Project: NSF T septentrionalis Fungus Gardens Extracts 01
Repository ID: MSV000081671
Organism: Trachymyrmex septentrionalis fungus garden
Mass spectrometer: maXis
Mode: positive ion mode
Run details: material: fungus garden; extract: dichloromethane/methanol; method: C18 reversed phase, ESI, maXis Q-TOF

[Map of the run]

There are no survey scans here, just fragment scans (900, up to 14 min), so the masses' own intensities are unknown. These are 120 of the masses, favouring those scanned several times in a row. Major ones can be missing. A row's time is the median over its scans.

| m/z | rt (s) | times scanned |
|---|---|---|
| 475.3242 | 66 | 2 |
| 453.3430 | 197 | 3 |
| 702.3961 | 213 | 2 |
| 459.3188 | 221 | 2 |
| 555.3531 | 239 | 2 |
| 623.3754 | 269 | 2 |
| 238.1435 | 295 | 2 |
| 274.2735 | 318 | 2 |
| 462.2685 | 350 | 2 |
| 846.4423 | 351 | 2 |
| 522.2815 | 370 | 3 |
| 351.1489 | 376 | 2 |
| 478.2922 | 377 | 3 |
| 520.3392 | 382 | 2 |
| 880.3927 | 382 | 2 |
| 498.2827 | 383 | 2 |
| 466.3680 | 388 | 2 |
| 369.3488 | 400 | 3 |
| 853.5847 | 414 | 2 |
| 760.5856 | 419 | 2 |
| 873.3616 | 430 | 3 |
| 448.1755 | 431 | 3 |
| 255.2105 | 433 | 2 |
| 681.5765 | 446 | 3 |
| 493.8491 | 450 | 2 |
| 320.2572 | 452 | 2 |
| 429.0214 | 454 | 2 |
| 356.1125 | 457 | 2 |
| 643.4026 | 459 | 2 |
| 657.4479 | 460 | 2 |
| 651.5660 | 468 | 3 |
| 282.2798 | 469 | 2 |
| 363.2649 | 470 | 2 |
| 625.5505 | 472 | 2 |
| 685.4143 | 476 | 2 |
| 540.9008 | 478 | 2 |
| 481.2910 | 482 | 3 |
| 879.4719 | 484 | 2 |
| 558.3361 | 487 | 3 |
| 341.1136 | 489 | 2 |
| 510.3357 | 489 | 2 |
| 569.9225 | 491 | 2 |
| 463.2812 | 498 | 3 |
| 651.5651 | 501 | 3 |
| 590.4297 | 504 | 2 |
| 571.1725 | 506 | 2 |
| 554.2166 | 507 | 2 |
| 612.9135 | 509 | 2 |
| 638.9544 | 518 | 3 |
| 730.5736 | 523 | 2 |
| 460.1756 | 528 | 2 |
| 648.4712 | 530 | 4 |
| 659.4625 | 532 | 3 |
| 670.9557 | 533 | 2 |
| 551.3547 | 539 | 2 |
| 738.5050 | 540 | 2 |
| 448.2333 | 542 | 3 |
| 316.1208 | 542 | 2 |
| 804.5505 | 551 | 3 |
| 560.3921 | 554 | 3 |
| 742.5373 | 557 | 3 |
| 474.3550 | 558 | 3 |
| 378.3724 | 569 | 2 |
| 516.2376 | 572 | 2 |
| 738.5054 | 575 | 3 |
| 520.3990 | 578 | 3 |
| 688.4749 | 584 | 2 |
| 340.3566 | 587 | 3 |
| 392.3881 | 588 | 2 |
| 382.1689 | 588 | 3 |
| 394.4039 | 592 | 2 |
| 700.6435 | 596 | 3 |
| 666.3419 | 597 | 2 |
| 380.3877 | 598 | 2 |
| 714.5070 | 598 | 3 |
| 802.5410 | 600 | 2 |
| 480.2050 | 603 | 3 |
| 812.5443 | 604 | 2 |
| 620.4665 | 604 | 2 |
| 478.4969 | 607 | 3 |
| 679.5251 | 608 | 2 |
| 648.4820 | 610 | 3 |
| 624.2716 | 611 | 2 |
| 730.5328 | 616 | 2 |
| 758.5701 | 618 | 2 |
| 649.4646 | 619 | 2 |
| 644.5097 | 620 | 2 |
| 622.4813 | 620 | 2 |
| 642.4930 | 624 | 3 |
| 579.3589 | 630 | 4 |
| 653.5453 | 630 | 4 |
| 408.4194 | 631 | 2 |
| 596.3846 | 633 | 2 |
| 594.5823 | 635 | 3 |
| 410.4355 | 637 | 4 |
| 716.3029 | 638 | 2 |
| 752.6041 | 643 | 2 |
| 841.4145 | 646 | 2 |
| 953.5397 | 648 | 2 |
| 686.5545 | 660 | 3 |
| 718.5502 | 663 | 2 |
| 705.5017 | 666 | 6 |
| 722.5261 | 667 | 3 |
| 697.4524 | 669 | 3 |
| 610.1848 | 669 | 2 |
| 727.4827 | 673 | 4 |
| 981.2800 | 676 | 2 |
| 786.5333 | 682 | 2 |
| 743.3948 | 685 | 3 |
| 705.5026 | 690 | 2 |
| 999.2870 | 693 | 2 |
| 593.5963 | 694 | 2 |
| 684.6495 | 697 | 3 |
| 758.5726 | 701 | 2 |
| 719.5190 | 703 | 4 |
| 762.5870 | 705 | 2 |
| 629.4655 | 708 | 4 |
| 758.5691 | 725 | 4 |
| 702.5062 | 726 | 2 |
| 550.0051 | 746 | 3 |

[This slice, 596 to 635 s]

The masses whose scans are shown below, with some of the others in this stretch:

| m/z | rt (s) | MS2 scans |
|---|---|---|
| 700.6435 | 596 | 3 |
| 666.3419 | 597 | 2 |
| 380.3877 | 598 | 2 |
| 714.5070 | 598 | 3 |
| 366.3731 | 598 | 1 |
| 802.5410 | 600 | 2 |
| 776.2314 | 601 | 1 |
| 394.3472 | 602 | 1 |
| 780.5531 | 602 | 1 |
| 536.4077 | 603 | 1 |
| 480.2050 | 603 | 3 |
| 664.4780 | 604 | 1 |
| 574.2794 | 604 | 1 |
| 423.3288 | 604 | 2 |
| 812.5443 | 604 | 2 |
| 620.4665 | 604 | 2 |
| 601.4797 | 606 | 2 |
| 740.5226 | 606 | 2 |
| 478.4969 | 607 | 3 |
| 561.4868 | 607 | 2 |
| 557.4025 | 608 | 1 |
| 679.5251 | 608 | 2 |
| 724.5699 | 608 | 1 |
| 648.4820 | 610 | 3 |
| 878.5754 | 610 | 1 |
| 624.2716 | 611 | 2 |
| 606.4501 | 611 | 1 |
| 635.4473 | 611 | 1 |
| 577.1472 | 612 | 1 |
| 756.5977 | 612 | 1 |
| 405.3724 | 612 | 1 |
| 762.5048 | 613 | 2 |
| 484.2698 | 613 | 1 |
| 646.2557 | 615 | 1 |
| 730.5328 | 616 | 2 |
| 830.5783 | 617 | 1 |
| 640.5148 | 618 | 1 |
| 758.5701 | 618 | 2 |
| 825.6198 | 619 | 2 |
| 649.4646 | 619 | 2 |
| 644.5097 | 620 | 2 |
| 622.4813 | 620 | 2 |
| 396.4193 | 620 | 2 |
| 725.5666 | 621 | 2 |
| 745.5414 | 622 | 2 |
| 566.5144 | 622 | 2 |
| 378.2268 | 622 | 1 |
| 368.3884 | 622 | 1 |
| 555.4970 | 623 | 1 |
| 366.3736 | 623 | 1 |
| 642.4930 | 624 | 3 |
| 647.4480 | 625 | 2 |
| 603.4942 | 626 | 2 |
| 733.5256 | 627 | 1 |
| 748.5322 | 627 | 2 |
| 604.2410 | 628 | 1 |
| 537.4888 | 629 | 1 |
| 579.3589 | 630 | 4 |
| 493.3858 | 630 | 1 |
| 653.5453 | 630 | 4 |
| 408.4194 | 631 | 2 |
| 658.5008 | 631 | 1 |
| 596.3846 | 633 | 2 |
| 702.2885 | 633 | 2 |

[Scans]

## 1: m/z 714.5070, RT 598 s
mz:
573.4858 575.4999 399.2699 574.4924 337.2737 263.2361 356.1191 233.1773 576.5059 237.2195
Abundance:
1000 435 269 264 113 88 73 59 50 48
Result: Level 3: PE 34:3 | C39H72NO8P | [M+H]+.
Peak formulas, by exact mass:
- m/z 263.2361 C18H31O+
- m/z 337.2737 C21H37O3+
- m/z 573.4858 C37H65O4+
- m/z 574.4924 C37H66O4+•

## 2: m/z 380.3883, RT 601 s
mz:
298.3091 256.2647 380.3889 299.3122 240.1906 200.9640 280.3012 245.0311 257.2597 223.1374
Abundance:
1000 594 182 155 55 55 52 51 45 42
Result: Ion formula C25H50NO+; adduct and structure open. A better scan would help confirm this.
Peak formulas, by exact mass:
- m/z 298.3091 C19H40NO+ (C6H10 lost)
- m/z 380.3889 C25H50NO+ (precursor)

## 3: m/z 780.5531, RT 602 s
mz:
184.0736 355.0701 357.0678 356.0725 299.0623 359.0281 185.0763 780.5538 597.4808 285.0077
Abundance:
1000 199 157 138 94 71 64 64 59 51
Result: [M+H]+ of PC 36:5, C44H78NO8P (rule-based lipid annotation).
Peak formulas, by exact mass:
- m/z 184.0736 C5H15NO4P+
- m/z 780.5538 C44H79NO8P+ (precursor)

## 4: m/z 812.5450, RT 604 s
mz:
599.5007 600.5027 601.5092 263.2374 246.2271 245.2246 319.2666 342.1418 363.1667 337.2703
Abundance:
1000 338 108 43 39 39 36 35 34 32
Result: Best ion formula, uncertain: C44H79NO10P+.
Peak formulas, by exact mass:
- m/z 263.2374 C18H31O+
- m/z 599.5007 C39H67O4+

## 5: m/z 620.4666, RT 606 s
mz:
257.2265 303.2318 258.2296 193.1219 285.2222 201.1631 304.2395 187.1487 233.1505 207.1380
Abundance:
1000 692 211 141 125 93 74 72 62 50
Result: Ion C40H62NO4+, likely [M+NH4]+ of C40H58O4; structure open.
Peak formulas, by exact mass:
- m/z 187.1487 C14H19+
- m/z 193.1219 C12H17O2+
- m/z 201.1631 C15H21+
- m/z 207.1380 C13H19O2+
- m/z 257.2265 C19H29+
- m/z 285.2222 C20H29O+
- m/z 303.2318 C20H31O2+

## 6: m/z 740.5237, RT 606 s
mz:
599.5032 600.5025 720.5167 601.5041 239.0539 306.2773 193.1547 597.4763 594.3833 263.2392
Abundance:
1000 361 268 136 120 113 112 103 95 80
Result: phosphatidylethanolamine; PE 36:4; C41H74NO8P; [M+H]+. Sum composition; the individual chains are not resolved.
Peak formulas, by exact mass:
- m/z 599.5032 C39H67O4+

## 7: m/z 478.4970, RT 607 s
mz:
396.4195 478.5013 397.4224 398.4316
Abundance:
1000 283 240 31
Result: Best ion formula, uncertain: C32H64NO+. A better scan would help confirm this.
Peak formulas, by exact mass:
- m/z 396.4195 C26H54NO+ (C6H10 lost)
- m/z 478.5013 C32H64NO+ (precursor)

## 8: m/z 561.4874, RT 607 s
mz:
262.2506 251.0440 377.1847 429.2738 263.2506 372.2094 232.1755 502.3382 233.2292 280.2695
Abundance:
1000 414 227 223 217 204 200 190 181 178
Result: Best ion formula, uncertain: C36H65O4+. Much of the strong signal is not assigned to this ion.

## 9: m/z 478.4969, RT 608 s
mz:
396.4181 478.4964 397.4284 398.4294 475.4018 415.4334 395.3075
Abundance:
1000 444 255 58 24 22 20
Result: Best ion formula, uncertain: C32H64NO+.
Peak formulas, by exact mass:
- m/z 396.4181 C26H54NO+ (C6H10 lost)
- m/z 478.4964 C32H64NO+ (precursor)

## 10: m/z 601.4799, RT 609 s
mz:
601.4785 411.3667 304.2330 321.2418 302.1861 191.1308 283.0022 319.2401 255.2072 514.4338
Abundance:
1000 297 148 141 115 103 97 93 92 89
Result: Best ion formula, uncertain: C36H66NaO5+. This ion alone may not settle the call.

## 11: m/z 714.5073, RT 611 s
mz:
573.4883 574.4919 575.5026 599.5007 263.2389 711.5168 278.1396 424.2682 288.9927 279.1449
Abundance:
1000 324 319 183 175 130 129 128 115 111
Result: phosphatidylethanolamine; PE 34:3; C39H72NO8P; [M+H]+.
Peak formulas, by exact mass:
- m/z 278.1396 C15H20NO4+
- m/z 573.4883 C37H65O4+
- m/z 575.5026 C37H67O4+

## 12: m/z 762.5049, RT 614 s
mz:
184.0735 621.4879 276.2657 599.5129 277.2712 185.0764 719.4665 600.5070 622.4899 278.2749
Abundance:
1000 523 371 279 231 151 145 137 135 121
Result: Best ion formula, uncertain: C41H74NNaO8P+.
Peak formulas, by exact mass:
- m/z 276.2657 C17H35NNa+
- m/z 599.5129 C36H72O4P+

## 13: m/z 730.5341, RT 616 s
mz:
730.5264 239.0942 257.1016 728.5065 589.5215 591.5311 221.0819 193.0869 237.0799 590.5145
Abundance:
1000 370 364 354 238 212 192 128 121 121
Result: Fragments are those of a phosphatidylethanolamine. Mass fits PE 35:2, C40H76NO8P, as [M+H]+. Sum composition; the individual chains are not resolved.
Peak formulas, by exact mass:
- m/z 239.0942 C15H13NO2+•
- m/z 590.5145 C37H68NO4+

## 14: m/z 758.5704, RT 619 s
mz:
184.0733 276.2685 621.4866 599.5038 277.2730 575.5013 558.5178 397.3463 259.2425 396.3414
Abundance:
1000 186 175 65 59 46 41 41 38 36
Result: Level 3: PC 34:2 | C42H80NO8P | [M+H]+.
Peak formulas, by exact mass:
- m/z 184.0733 C5H15NO4P+
- m/z 276.2685 C19H34N+
- m/z 397.3463 C28H45O+
- m/z 575.5013 C37H67O4+
- m/z 599.5038 C39H67O4+

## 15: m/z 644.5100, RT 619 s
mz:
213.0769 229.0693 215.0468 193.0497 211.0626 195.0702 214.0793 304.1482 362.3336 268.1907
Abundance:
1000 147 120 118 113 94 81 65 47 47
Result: Best ion formula, uncertain: C36H70NO8+. A better scan would help confirm this.

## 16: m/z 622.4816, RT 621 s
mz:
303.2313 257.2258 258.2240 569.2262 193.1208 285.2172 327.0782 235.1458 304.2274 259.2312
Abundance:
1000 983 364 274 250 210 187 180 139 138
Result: Best ion formula, uncertain: C40H64NO4+.

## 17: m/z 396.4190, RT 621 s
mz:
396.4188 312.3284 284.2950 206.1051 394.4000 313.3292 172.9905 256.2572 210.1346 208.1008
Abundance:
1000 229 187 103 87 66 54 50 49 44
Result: Best ion formula, uncertain: C26H54NO+. A better scan would help confirm this.

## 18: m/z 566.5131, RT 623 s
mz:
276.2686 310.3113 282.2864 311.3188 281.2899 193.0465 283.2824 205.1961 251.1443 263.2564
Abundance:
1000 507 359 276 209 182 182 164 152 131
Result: A weak lead: Cer 35:2;O3, C35H67NO4, [M+H]+.

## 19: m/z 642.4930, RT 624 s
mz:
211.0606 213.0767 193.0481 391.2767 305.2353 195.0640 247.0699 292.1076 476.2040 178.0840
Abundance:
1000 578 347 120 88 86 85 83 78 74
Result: Best ion formula, uncertain: C36H68NO8+. This ion alone may not settle the call.

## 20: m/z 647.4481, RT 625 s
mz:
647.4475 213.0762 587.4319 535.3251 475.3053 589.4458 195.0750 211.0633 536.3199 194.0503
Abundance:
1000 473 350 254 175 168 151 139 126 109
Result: Best ion formula, uncertain: C36H64NaO8+. A better scan would help confirm this.

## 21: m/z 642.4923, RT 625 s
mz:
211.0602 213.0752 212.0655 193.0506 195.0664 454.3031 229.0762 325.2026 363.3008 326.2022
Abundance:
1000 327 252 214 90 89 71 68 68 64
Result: Ion C36H68NO8+, likely [M+NH4]+ of C36H64O8; structure open. This ion alone may not settle the call.
Peak formulas, by exact mass:
- m/z 211.0602 C10H11O5+
- m/z 213.0752 C10H13O5+

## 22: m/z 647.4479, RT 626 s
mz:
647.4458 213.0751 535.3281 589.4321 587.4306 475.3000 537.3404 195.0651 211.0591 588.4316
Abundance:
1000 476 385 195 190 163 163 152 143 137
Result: Elutes with scan 21, and the two masses fit one molecule, C36H64O8, as [M+NH4]+ there and [M+Na]+ here. So this ion is probably C36H64NaO8+.

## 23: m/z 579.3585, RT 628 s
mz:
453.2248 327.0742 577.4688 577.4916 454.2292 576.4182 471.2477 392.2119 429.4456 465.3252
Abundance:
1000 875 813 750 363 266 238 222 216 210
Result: Best ion formula, uncertain: C36H52O4P+. A better scan would help confirm this. Much of the strong signal is not assigned to this ion.

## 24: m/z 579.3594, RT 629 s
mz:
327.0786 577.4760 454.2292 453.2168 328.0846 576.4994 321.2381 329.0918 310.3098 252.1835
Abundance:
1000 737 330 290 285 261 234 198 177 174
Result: Best ion formula, uncertain: C36H52O4P+. A better scan would help confirm this.

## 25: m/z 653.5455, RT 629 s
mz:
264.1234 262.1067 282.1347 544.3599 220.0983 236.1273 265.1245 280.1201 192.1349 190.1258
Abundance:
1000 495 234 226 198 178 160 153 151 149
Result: Best ion formula, uncertain: C38H73N2O6+. This ion alone may not settle the call.
Peak formulas, by exact mass:
- m/z 236.1273 C13H18NO3+
- m/z 262.1067 C14H16NO4+
- m/z 264.1234 C14H18NO4+

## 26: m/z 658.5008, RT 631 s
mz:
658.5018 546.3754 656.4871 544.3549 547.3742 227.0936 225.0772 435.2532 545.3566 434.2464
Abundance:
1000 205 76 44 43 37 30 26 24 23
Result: Best ion formula, uncertain: C38H69NNaO6+. This ion alone may not settle the call.

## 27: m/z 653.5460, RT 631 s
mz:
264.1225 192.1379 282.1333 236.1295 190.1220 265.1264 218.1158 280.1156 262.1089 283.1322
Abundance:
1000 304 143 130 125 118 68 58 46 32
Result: Best ion formula, uncertain: C38H73N2O6+. This ion alone may not settle the call.
Peak formulas, by exact mass:
- m/z 190.1220 C12H16NO+
- m/z 192.1379 C12H18NO+
- m/z 236.1295 C16H16N2+•
- m/z 264.1225 C14H18NO4+
- m/z 282.1333 C14H20NO5+

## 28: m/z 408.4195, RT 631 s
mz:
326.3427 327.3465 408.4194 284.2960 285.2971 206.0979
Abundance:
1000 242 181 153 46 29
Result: Best ion formula, uncertain: C27H54NO+. A better scan would help confirm this.
Peak formulas, by exact mass:
- m/z 326.3427 C21H44NO+ (C6H10 lost)
- m/z 408.4194 C27H54NO+ (precursor)

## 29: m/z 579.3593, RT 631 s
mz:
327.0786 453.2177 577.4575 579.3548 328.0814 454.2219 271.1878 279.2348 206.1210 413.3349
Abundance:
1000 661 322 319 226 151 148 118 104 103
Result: Best ion formula, uncertain: C36H52O4P+. Class: Organic phosphoric acids and derivatives.
Possible structures for C36H51O4P [M+H]+ (probability):
- bis(2-nonylphenyl) phenyl phosphate, CCCCCCCCCc1ccccc1OP(=O)(Oc1ccccc1)Oc1ccccc1CCCCCCCCC 0.18
- bis(4-nonylphenyl) phenyl phosphate, CCCCCCCCCc1ccc(OP(=O)(Oc2ccccc2)Oc2ccc(CCCCCCCCC)cc2)cc1 0.13
- not listed 0.69
Peak formulas, by exact mass:
- m/z 327.0786 C18H16O4P+
- m/z 453.2177 C27H34O4P+
- m/z 579.3548 C36H52O4P+ (precursor)

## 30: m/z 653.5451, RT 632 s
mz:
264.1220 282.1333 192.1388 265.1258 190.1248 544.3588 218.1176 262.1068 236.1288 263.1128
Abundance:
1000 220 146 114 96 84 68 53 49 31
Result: Best ion formula, uncertain: C38H73N2O6+. This ion alone may not settle the call.
Peak formulas, by exact mass:
- m/z 192.1388 C12H18NO+
- m/z 218.1176 C13H16NO2+
- m/z 236.1288 C13H18NO3+
- m/z 262.1068 C14H16NO4+
- m/z 264.1220 C14H18NO4+
- m/z 282.1333 C14H20NO5+

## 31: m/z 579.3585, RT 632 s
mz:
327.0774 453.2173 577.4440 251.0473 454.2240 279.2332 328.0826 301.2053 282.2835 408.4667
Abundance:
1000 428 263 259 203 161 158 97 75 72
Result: Best ion formula, uncertain: C36H52O4P+. Class: Organic phosphoric acids and derivatives.
Possible structures for C36H51O4P [M+H]+ (probability):
- bis(2-nonylphenyl) phenyl phosphate, CCCCCCCCCc1ccccc1OP(=O)(Oc1ccccc1)Oc1ccccc1CCCCCCCCC 0.18
- bis(4-nonylphenyl) phenyl phosphate, CCCCCCCCCc1ccc(OP(=O)(Oc2ccccc2)Oc2ccc(CCCCCCCCC)cc2)cc1 0.12
- (4-octadecylphenyl) diphenyl phosphate, CCCCCCCCCCCCCCCCCCc1ccc(OP(=O)(Oc2ccccc2)Oc2ccccc2)cc1 0.04
- not listed 0.66
Peak formulas, by exact mass:
- m/z 251.0473 C12H12O4P+
- m/z 327.0774 C18H16O4P+
- m/z 453.2173 C27H34O4P+

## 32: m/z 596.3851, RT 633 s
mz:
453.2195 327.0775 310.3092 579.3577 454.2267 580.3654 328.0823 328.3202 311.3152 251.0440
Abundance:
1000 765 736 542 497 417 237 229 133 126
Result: Ion formula C36H55NO4P+; adduct and structure open.
Peak formulas, by exact mass:
- m/z 310.3092 C20H40NO+
- m/z 327.0775 C18H16O4P+
- m/z 453.2195 C27H34O4P+
- m/z 454.2267 C27H35O4P+•
- m/z 579.3577 C36H52O4P+ (NH3 lost)
- m/z 580.3654 C36H53O4P+•

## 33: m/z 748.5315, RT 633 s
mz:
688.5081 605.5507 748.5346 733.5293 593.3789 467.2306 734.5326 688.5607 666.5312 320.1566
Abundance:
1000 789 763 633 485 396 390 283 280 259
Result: Best ion formula, uncertain: C41H75NNaO9+. This ion alone may not settle the call.

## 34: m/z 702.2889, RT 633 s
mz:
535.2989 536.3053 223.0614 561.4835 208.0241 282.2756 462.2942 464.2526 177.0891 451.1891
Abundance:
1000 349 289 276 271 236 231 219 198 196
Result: Not annotated.

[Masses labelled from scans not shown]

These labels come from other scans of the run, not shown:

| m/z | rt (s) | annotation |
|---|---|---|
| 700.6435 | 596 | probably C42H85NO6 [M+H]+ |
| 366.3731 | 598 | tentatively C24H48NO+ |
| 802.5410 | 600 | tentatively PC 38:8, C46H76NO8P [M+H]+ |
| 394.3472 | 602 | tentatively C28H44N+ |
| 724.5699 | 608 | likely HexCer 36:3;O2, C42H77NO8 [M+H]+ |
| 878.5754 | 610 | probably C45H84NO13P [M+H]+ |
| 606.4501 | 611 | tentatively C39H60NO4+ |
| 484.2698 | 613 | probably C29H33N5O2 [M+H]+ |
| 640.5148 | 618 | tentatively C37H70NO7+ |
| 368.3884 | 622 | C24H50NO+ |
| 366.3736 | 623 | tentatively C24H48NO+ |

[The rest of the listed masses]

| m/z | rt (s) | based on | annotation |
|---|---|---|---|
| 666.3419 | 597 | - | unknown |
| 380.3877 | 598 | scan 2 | probably C25H50NO+ |
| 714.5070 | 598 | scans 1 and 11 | PE 34:3, C39H72NO8P [M+H]+ |
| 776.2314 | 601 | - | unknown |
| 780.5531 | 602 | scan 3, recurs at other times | PC 36:5, C44H78NO8P [M+H]+ (perhaps background, or a peak's tail) |
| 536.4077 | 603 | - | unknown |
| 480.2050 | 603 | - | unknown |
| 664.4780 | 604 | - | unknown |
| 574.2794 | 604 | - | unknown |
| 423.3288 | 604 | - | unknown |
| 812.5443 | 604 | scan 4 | tentatively C44H79NO10P+ |
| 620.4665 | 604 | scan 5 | probably C40H58O4 [M+NH4]+ |
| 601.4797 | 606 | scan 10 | tentatively C36H66NaO5+ |
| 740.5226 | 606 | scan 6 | PE 36:4, C41H74NO8P [M+H]+ |
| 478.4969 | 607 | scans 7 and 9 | tentatively C32H64NO+ |
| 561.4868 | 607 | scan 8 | tentatively C36H65O4+ (the spectrum may be mixed) |
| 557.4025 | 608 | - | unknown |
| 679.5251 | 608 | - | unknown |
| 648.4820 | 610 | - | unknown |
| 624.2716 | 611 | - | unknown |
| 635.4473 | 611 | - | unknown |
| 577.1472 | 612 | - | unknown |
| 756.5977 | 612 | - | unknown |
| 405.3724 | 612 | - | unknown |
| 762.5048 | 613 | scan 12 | tentatively C41H74NNaO8P+ |
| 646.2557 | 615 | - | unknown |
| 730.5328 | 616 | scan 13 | PE 35:2, C40H76NO8P [M+H]+ |
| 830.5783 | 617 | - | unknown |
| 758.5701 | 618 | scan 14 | PC 34:2, C42H80NO8P [M+H]+ |
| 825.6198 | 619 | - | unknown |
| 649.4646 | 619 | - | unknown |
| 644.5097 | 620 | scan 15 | tentatively C36H70NO8+ |
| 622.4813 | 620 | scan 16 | tentatively C40H64NO4+ |
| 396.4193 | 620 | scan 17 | tentatively C26H54NO+ |
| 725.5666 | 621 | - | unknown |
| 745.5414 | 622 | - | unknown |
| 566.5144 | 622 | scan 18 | tentatively Cer 35:2;O3, C35H67NO4 [M+H]+ |
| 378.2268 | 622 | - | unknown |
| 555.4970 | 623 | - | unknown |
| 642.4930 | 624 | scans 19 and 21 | probably C36H64O8 [M+NH4]+ |
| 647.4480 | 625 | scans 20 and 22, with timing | probably [M+Na]+ of the molecule that gives 642.4930 (C36H64O8) |
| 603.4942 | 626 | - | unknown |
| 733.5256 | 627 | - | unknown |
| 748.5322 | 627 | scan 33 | tentatively C41H75NNaO9+ |
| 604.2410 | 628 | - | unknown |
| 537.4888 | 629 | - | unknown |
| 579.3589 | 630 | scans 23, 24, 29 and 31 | tentatively C36H52O4P+ (the spectrum may be mixed) |
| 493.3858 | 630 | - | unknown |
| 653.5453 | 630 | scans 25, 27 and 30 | tentatively C38H73N2O6+ |
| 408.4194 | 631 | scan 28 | tentatively C27H54NO+ |
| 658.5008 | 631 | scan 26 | tentatively C38H69NNaO6+ |
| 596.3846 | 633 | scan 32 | C36H55NO4P+ |
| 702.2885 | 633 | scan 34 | unknown |

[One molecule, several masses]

- At 624 s, 2 masses probably come from one molecule, C36H64O8: 642.4930 [M+NH4]+ and 647.4480 [M+Na]+.